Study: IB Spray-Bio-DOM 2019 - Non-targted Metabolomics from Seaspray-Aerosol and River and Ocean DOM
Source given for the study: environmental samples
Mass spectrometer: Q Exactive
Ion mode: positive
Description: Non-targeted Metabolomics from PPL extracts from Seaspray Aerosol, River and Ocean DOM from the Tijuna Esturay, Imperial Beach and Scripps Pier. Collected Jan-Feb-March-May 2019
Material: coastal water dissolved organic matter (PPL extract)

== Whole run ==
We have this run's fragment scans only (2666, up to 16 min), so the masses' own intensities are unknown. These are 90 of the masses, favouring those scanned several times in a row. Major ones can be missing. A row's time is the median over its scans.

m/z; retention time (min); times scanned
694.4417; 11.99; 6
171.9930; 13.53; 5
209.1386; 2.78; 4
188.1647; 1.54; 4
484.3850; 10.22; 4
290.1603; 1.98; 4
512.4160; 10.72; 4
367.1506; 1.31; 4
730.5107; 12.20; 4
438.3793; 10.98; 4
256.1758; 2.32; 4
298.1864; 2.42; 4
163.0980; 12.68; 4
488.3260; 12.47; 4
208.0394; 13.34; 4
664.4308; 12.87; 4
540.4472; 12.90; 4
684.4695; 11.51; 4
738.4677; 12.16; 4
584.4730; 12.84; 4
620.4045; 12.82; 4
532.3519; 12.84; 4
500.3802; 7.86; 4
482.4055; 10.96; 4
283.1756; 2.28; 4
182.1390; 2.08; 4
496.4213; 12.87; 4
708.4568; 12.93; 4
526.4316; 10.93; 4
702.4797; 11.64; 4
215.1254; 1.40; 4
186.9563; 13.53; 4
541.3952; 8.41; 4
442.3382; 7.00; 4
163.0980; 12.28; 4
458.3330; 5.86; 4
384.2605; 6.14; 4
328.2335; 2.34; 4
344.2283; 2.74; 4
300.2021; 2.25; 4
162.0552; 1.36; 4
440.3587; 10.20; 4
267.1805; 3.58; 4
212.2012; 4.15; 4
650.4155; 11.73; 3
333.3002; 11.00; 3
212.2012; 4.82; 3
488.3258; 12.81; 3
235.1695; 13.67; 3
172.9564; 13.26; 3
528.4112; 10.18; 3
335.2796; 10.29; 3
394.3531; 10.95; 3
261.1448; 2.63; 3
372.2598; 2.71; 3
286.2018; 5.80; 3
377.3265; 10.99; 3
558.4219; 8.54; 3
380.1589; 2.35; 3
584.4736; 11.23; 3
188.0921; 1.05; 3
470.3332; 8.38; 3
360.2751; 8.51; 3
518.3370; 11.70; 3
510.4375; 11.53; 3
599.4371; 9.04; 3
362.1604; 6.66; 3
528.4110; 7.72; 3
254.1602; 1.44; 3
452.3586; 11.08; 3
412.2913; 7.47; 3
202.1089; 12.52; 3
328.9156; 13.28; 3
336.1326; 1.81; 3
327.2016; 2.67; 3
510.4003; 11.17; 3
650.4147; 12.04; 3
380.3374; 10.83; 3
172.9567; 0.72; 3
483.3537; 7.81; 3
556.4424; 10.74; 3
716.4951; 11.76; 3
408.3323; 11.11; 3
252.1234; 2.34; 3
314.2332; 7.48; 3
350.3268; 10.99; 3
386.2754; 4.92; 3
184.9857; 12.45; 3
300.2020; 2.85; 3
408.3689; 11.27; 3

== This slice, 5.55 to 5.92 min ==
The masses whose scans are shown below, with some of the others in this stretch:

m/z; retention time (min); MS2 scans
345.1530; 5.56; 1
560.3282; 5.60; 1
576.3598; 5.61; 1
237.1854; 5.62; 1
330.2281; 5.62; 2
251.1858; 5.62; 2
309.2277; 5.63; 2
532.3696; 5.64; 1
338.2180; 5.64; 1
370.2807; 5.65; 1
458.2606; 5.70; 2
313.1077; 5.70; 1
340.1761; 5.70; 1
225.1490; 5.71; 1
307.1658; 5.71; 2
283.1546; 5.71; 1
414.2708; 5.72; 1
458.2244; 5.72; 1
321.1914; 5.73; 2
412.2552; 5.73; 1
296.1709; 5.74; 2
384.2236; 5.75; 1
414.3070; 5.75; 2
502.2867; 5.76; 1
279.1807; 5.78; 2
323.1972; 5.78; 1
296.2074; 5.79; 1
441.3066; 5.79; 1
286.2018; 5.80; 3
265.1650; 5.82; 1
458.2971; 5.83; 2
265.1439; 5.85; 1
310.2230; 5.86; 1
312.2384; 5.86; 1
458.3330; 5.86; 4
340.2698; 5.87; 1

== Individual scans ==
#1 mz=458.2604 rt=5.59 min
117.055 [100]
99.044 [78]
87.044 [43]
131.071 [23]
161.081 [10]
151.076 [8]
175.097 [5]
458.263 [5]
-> [M+NH4]+ of C19H36O11; a weak lead is COC(=O)CCOCCOCCOCCOCCOCCOCCOCC(=O)OC or something close to it.
Peak formulas, by exact mass:
- 458.263 C19H40NO11+ (precursor)
- 175.097 C8H15O4+
- 161.081 C7H13O4+
- 151.076 C9H11O2+
- 131.071 C6H11O3+
- 117.055 C5H9O3+
- 99.044 C5H7O2+
- 87.044 C4H7O2+
Possible structures for C19H36O11 [M+NH4]+ (probability):
- COC(=O)CCOCCOCCOCCOCCOCCOCCOCC(=O)OC: 0.15
- COC(=O)CCOCCOCCOCCOCCOCCOCCOCCC(=O)O: 0.07
- something else: 0.78

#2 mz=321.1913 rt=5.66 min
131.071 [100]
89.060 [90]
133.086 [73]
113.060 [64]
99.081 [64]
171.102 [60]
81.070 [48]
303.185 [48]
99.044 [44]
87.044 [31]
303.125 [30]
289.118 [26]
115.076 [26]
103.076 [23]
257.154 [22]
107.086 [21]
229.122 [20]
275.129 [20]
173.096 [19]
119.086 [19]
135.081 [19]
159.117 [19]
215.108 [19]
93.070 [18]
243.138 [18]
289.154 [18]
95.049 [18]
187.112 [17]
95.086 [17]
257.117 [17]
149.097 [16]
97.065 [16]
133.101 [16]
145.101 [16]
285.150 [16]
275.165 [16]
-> Ion C15H29O7+, likely [M+H]+ of C15H28O7; structure open.
Peak formulas, by exact mass:
- 187.112 C13H15O+
- 173.096 C12H13O+
- 171.102 C9H15O3+
- 159.117 C12H15+
- 149.097 C10H13O+
- 145.101 C11H13+
- 135.081 C9H11O+
- 133.101 C10H13+
- 133.086 C6H13O3+
- 131.071 C6H11O3+
- 119.086 C9H11+
- 115.076 C6H11O2+
- 113.060 C6H9O2+
- 107.086 C8H11+
- 103.076 C5H11O2+
- 99.081 C6H11O+
- 99.044 C5H7O2+
- 97.065 C6H9O+
- 95.086 C7H11+
- 95.049 C6H7O+
- 93.070 C7H9+
- 89.060 C4H9O2+
- 87.044 C4H7O2+
- 81.070 C6H9+

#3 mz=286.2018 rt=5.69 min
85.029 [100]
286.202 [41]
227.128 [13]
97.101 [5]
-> Composition C15H28NO4+; not identified further. Class: Fatty Acyls.
Peak formulas, by exact mass:
- 286.202 C15H28NO4+ (precursor)
- 227.128 C12H19O4+ (loss of C3H9N)
- 97.101 C7H13+
- 85.029 C4H5O2+

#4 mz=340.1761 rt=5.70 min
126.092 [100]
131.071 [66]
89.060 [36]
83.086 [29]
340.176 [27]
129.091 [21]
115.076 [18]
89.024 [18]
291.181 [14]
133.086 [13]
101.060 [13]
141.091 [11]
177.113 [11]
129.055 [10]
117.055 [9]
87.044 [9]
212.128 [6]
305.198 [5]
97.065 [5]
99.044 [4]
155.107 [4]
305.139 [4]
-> Composition C17H26NO6+; not identified further.
Peak formulas, by exact mass:
- 340.176 C17H26NO6+ (precursor)
- 305.139 C17H21O5+ (loss of H2O + NH3)
- 212.128 C11H18NO3+
- 177.113 C8H17O4+
- 155.107 C9H15O2+
- 141.091 C8H13O2+
- 133.086 C6H13O3+
- 131.071 C6H11O3+
- 129.091 C7H13O2+
- 129.055 C6H9O3+
- 126.092 C7H12NO+
- 117.055 C5H9O3+
- 115.076 C6H11O2+
- 101.060 C5H9O2+
- 99.044 C5H7O2+
- 97.065 C6H9O+
- 89.060 C4H9O2+
- 89.024 C3H5O3+
- 87.044 C4H7O2+
- 83.086 C6H11+

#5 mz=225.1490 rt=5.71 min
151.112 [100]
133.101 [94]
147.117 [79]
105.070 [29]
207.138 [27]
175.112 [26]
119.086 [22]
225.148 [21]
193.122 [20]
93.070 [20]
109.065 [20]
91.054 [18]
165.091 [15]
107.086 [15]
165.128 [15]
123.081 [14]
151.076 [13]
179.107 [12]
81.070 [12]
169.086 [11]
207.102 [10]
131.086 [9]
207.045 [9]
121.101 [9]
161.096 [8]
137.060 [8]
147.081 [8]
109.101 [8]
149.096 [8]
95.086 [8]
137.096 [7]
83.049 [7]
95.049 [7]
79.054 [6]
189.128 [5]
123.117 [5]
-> Ion C13H21O3+, likely [M+H]+ of C13H20O3; structure open.
Peak formulas, by exact mass:
- 225.148 C13H21O3+ (precursor)
- 207.138 C13H19O2+ (loss of H2O)
- 193.122 C12H17O2+ (loss of CH4O)
- 189.128 C13H17O+ (loss of 2 H2O)
- 179.107 C11H15O2+ (loss of C2H6O)
- 175.112 C12H15O+
- 169.086 C9H13O3+ (loss of C4H8)
- 165.128 C11H17O+ (loss of C2H4O2)
- 165.091 C10H13O2+ (loss of C3H8O)
- 161.096 C11H13O+
- 151.112 C10H15O+ (loss of C3H6O2)
- 151.076 C9H11O2+ (loss of C4H10O)
- 149.096 C10H13O+ (loss of C3H8O2)
- 147.117 C11H15+ (loss of C2H6O3)
- 147.081 C10H11O+
- 137.096 C9H13O+ (loss of C4H8O2)
- 137.060 C8H9O2+ (loss of C5H12O)
- 133.101 C10H13+ (loss of C3H8O3)
- 131.086 C10H11+
- 123.117 C9H15+
- 123.081 C8H11O+
- 121.101 C9H13+
- 119.086 C9H11+
- 109.101 C8H13+
- 109.065 C7H9O+
- 107.086 C8H11+
- 105.070 C8H9+
- 95.086 C7H11+
- 95.049 C6H7O+
- 93.070 C7H9+
- 91.054 C7H7+
- 83.049 C5H7O+
- 81.070 C6H9+
- 79.054 C6H7+
Possible structures for C13H20O3 [M+H]+ (probability):
- Methyl jasmonate, CCC=CCC1C(=O)CCC1CC(=O)OC: 0.22
- something else: 0.78

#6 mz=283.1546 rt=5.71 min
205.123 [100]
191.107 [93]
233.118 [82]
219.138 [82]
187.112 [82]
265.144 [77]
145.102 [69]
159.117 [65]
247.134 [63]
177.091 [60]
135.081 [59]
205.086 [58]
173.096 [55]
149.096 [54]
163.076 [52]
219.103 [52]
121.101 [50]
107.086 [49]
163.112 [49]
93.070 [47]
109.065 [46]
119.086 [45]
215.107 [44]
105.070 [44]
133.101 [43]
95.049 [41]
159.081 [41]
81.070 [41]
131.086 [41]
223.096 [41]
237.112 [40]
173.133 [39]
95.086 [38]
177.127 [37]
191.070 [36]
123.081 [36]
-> Composition C15H23O5+; not identified further.
Peak formulas, by exact mass:
- 265.144 C15H21O4+ (loss of H2O)
- 247.134 C15H19O3+ (loss of 2 H2O)
- 237.112 C13H17O4+ (loss of C2H6O)
- 233.118 C14H17O3+
- 223.096 C12H15O4+ (loss of C3H8O)
- 219.138 C14H19O2+ (loss of CH2O2 + H2O)
- 215.107 C14H15O2+
- 205.123 C13H17O2+ (loss of C2H6O3)
- 205.086 C12H13O3+
- 191.107 C12H15O2+ (loss of C3H8O3)
- 187.112 C13H15O+
- 177.127 C12H17O+
- 177.091 C11H13O2+
- 173.133 C13H17+
- 173.096 C12H13O+
- 163.112 C11H15O+
- 163.076 C10H11O2+
- 159.117 C12H15+
- 149.096 C10H13O+
- 145.102 C11H13+
- 135.081 C9H11O+
- 133.101 C10H13+
- 131.086 C10H11+
- 123.081 C8H11O+
- 121.101 C9H13+
- 119.086 C9H11+
- 109.065 C7H9O+
- 107.086 C8H11+
- 105.070 C8H9+
- 95.086 C7H11+
- 95.049 C6H7O+
- 93.070 C7H9+
- 81.070 C6H9+

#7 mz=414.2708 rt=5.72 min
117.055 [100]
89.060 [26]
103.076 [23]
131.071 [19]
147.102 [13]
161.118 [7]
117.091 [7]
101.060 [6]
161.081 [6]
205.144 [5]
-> Ion C18H40NO9+, likely [M+NH4]+ of C18H36O9; structure open.
Peak formulas, by exact mass:
- 205.144 C10H21O4+
- 161.118 C8H17O3+
- 161.081 C7H13O4+
- 147.102 C7H15O3+
- 131.071 C6H11O3+
- 117.091 C6H13O2+
- 117.055 C5H9O3+
- 103.076 C5H11O2+
- 101.060 C5H9O2+
- 89.060 C4H9O2+
Possible structures for C18H36O9 [M+NH4]+ (probability):
- COC(=O)COCCOCCOCCOCCOCCOCCOC(C)C: 0.19
- CCOCCOCCOCCOCCOCCOCCOCCC(=O)OC: 0.08
- something else: 0.73

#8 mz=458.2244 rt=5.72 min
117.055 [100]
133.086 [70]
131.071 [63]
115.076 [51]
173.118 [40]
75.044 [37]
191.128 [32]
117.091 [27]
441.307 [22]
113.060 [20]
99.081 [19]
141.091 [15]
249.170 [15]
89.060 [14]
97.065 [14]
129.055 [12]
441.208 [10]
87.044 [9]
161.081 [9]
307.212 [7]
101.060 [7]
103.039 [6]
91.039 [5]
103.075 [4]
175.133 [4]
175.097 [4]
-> Candidate ion formulas, none certain: C18H36NO12+, score 0.52. The first would be C18H32O12 as [M+NH4]+. Assuming C18H36NO12+: assigned product ions: 307.212 C15H31O6+, 249.170 C12H25O5+, 191.128 C9H19O4+, 175.133 C9H19O3+, 175.097 C8H15O4+, 173.118 C9H17O3+, 161.081 C7H13O4+, 141.091 C8H13O2+, 133.086 C6H13O3+, 131.071 C6H11O3+, 129.055 C6H9O3+, 117.091 C6H13O2+, 117.055 C5H9O3+, 115.076 C6H11O2+, 113.060 C6H9O2+, 103.075 C5H11O2+, 103.039 C4H7O3+, 101.060 C5H9O2+, 99.081 C6H11O+, 97.065 C6H9O+, 91.039 C3H7O3+, 89.060 C4H9O2+, 87.044 C4H7O2+, 75.044 C3H7O2+.

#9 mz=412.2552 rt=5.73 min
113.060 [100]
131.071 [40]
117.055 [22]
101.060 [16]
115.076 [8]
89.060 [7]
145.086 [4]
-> Ion C18H38NO9+, likely [M+NH4]+ of C18H34O9; structure open.
Peak formulas, by exact mass:
- 145.086 C7H13O3+
- 131.071 C6H11O3+
- 117.055 C5H9O3+
- 115.076 C6H11O2+
- 113.060 C6H9O2+
- 101.060 C5H9O2+
- 89.060 C4H9O2+
Possible structures for C18H34O9 [M+NH4]+ (probability):
- C=COCCOCCOCCOCCOCCOCCOCCC(=O)OC: 0.07
- C=CCOCCOCCOCCOCCOCCOCCOCC(=O)OC: 0.06
- something else: 0.87

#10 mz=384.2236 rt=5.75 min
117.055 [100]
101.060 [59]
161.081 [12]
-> Ion C16H34NO9+, likely [M+NH4]+ of C16H30O9; structure open.
Peak formulas, by exact mass:
- 161.081 C7H13O4+
- 117.055 C5H9O3+
- 101.060 C5H9O2+
Possible structures for C16H30O9 [M+NH4]+ (probability):
- CCOC(=O)CCOCCOCCOCCOCCOCC(=O)OC: 0.10
- COC(=O)COCCOCCOCCOCCOCCOCC(C)=O (in silico): 0.05
- something else: 0.85

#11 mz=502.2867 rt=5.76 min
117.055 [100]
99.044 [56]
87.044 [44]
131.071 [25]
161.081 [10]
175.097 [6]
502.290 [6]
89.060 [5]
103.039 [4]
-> Ion C21H44NO12+, likely [M+NH4]+ of C21H40O12; structure open.
Peak formulas, by exact mass:
- 502.290 C21H44NO12+ (precursor)
- 175.097 C8H15O4+
- 161.081 C7H13O4+
- 131.071 C6H11O3+
- 117.055 C5H9O3+
- 103.039 C4H7O3+
- 99.044 C5H7O2+
- 89.060 C4H9O2+
- 87.044 C4H7O2+
Possible structures for C21H40O12 [M+NH4]+ (probability):
- COC(=O)CCOCCOCCOCCOCCOCCOCCOCCOCCC(=O)O: 0.28
- COC(=O)CCOCCOCCOCCOCCOCCOCCOCCOCC(=O)OC: 0.14
- CC(=O)OCCOCCOCCOCCOCCOCCOCCOCCOCCC(=O)O: 0.06
- something else: 0.52

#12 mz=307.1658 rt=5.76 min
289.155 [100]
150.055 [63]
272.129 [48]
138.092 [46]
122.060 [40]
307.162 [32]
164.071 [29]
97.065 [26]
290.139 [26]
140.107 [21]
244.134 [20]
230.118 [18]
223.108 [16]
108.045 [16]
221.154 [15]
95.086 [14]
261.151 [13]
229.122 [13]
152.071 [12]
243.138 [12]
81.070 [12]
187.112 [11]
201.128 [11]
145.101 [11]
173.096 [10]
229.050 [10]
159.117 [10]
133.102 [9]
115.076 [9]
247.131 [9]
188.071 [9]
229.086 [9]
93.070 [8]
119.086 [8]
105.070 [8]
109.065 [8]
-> Composition C16H23N2O4+; not identified further.
Peak formulas, by exact mass:
- 307.162 C16H23N2O4+ (precursor)
- 290.139 C16H20NO4+ (loss of NH3)
- 289.155 C16H21N2O3+ (loss of H2O)
- 272.129 C16H18NO3+ (loss of H2O + NH3)
- 244.134 C15H18NO2+ (loss of CH5NO2)
- 230.118 C14H16NO2+ (loss of C2H7NO2)
- 229.122 C15H17O2+ (loss of CH6N2O2)
- 229.086 C14H13O3+
- 223.108 C11H15N2O3+ (loss of C5H8O)
- 221.154 C14H21O2+ (loss of C2H2N2O2)
- 201.128 C14H17O+
- 188.071 C11H10NO2+
- 187.112 C13H15O+
- 173.096 C12H13O+
- 164.071 C9H10NO2+
- 159.117 C12H15+
- 152.071 C8H10NO2+
- 150.055 C8H8NO2+
- 145.101 C11H13+
- 140.107 C8H14NO+
- 138.092 C8H12NO+
- 133.102 C10H13+
- 122.060 C7H8NO+
- 119.086 C9H11+
- 115.076 C6H11O2+
- 109.065 C7H9O+
- 108.045 C6H6NO+
- 105.070 C8H9+
- 97.065 C6H9O+
- 95.086 C7H11+
- 93.070 C7H9+
- 81.070 C6H9+

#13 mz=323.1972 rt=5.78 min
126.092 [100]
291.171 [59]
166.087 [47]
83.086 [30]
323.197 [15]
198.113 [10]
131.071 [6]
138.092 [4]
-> Composition C17H27N2O4+; not identified further. A better scan would help confirm this.
Peak formulas, by exact mass:
- 323.197 C17H27N2O4+ (precursor)
- 291.171 C16H23N2O3+ (loss of CH4O)
- 198.113 C10H16NO3+
- 166.087 C9H12NO2+
- 138.092 C8H12NO+
- 131.071 C6H11O3+
- 126.092 C7H12NO+
- 83.086 C6H11+

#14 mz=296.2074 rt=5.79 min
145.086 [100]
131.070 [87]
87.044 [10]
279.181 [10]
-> Ion C13H30NO6+, likely [M+NH4]+ of C13H26O6; structure open.
Peak formulas, by exact mass:
- 279.181 C13H27O6+ (loss of NH3)
- 145.086 C7H13O3+
- 131.070 C6H11O3+
- 87.044 C4H7O2+

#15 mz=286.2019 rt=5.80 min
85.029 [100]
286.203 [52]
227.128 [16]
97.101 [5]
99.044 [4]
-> Composition C15H28NO4+; not identified further.
Peak formulas, by exact mass:
- 286.203 C15H28NO4+ (precursor)
- 227.128 C12H19O4+ (loss of C3H9N)
- 99.044 C5H7O2+
- 97.101 C7H13+
- 85.029 C4H5O2+

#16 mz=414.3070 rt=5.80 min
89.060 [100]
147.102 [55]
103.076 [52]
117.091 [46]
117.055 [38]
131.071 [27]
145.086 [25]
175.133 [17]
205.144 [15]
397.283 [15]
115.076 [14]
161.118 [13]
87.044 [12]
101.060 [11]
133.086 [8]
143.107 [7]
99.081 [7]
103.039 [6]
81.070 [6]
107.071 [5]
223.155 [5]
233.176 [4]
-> Ion C19H44NO8+, likely [M+NH4]+ of C19H40O8; structure open.
Peak formulas, by exact mass:
- 223.155 C10H23O5+
- 205.144 C10H21O4+
- 175.133 C9H19O3+
- 161.118 C8H17O3+
- 147.102 C7H15O3+
- 145.086 C7H13O3+
- 143.107 C8H15O2+
- 133.086 C6H13O3+
- 131.071 C6H11O3+
- 117.091 C6H13O2+
- 117.055 C5H9O3+
- 115.076 C6H11O2+
- 107.071 C4H11O3+
- 103.076 C5H11O2+
- 103.039 C4H7O3+
- 101.060 C5H9O2+
- 99.081 C6H11O+
- 89.060 C4H9O2+
- 87.044 C4H7O2+
- 81.070 C6H9+

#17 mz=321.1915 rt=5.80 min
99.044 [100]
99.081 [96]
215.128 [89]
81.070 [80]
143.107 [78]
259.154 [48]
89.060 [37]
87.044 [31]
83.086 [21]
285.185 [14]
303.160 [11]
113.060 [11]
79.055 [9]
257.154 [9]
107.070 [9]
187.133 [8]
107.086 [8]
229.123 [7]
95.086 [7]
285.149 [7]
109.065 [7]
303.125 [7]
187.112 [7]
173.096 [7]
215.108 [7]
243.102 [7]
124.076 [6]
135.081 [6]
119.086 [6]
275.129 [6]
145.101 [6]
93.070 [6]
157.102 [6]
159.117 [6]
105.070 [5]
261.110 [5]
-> Ion C15H29O7+, likely [M+H]+ of C15H28O7; structure open.
Peak formulas, by exact mass:
- 259.154 C13H23O5+ (loss of C2H6O2)
- 215.128 C11H19O4+
- 187.133 C10H19O3+
- 187.112 C13H15O+
- 173.096 C12H13O+
- 159.117 C12H15+
- 157.102 C12H13+
- 145.101 C11H13+
- 143.107 C8H15O2+
- 135.081 C9H11O+
- 119.086 C9H11+
- 113.060 C6H9O2+
- 109.065 C7H9O+
- 107.086 C8H11+
- 107.070 C4H11O3+
- 105.070 C8H9+
- 99.081 C6H11O+
- 99.044 C5H7O2+
- 95.086 C7H11+
- 93.070 C7H9+
- 89.060 C4H9O2+
- 87.044 C4H7O2+
- 83.086 C6H11+
- 81.070 C6H9+
- 79.055 C6H7+

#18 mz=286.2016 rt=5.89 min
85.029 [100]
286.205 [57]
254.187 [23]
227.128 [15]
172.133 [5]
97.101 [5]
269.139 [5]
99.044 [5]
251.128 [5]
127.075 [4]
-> Level 3: CAR 8:1 | C15H27NO4 | [M+H]+. Double-bond position and branching are not determined.
Peak formulas, by exact mass:
- 286.205 C15H28NO4+ (precursor)
- 227.128 C12H19O4+ (loss of C3H9N)
- 172.133 C9H18NO2+
- 127.075 C7H11O2+
- 99.044 C5H7O2+
- 97.101 C7H13+
- 85.029 C4H5O2+

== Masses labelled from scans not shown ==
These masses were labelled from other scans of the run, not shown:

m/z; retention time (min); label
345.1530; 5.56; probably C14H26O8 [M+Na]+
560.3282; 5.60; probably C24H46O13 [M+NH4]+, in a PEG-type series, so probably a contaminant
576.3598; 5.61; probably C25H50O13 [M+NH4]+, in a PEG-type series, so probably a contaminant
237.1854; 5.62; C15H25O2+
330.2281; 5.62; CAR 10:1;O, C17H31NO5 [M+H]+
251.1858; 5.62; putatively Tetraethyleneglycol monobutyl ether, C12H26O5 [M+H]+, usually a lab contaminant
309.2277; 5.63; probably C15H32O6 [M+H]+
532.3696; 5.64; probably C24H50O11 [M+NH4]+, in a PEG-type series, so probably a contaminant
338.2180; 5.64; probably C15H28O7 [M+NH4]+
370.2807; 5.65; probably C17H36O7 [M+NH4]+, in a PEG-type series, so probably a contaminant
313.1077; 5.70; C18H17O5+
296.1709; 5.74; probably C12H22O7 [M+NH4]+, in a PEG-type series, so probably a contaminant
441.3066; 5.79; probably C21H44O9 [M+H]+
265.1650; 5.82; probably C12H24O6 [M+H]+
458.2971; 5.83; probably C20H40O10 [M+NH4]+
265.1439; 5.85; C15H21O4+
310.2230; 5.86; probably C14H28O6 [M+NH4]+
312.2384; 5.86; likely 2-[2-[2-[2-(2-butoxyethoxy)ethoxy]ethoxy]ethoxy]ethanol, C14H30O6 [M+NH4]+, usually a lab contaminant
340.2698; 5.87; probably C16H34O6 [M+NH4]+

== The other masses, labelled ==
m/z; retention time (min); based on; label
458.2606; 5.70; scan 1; tentatively COC(=O)CCOCCOCCOCCOCCOCCOCCOCC(=O)OC or an isomer, C19H36O11 [M+NH4]+, usually a lab contaminant
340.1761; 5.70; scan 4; C17H26NO6+
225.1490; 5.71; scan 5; probably C13H20O3 [M+H]+
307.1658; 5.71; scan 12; C16H23N2O4+
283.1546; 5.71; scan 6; C15H23O5+
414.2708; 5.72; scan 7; probably C18H36O9 [M+NH4]+
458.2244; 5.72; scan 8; unknown
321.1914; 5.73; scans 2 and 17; probably C15H28O7 [M+H]+
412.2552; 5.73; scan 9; probably C18H34O9 [M+NH4]+
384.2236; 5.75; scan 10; probably C16H30O9 [M+NH4]+, in a PEG-type series, so probably a contaminant
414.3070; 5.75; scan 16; probably C19H40O8 [M+NH4]+, in a PEG-type series, so probably a contaminant
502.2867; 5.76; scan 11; probably C21H40O12 [M+NH4]+, in a PEG-type series, so probably a contaminant
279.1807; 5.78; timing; probably [M+H]+ of the molecule that gives 296.2074 (C13H26O6), in a PEG-type series, so probably a contaminant
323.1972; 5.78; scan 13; probably C17H27N2O4+
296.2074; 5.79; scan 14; probably C13H26O6 [M+NH4]+, in a PEG-type series, so probably a contaminant
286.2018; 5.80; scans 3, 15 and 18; CAR 8:1, C15H27NO4 [M+H]+
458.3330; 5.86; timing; probably [M+NH4]+ of the molecule that gives 441.3066 (C21H44O9)

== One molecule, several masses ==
- At 5.79 min, 2 masses probably come from one molecule, C13H26O6, in a PEG-type series, so probably a contaminant: 296.2074 [M+NH4]+ and 279.1807 [M+H]+.
- At 5.79 min, 2 masses probably come from one molecule, C21H44O9: 441.3066 [M+H]+ and 458.3330 [M+NH4]+.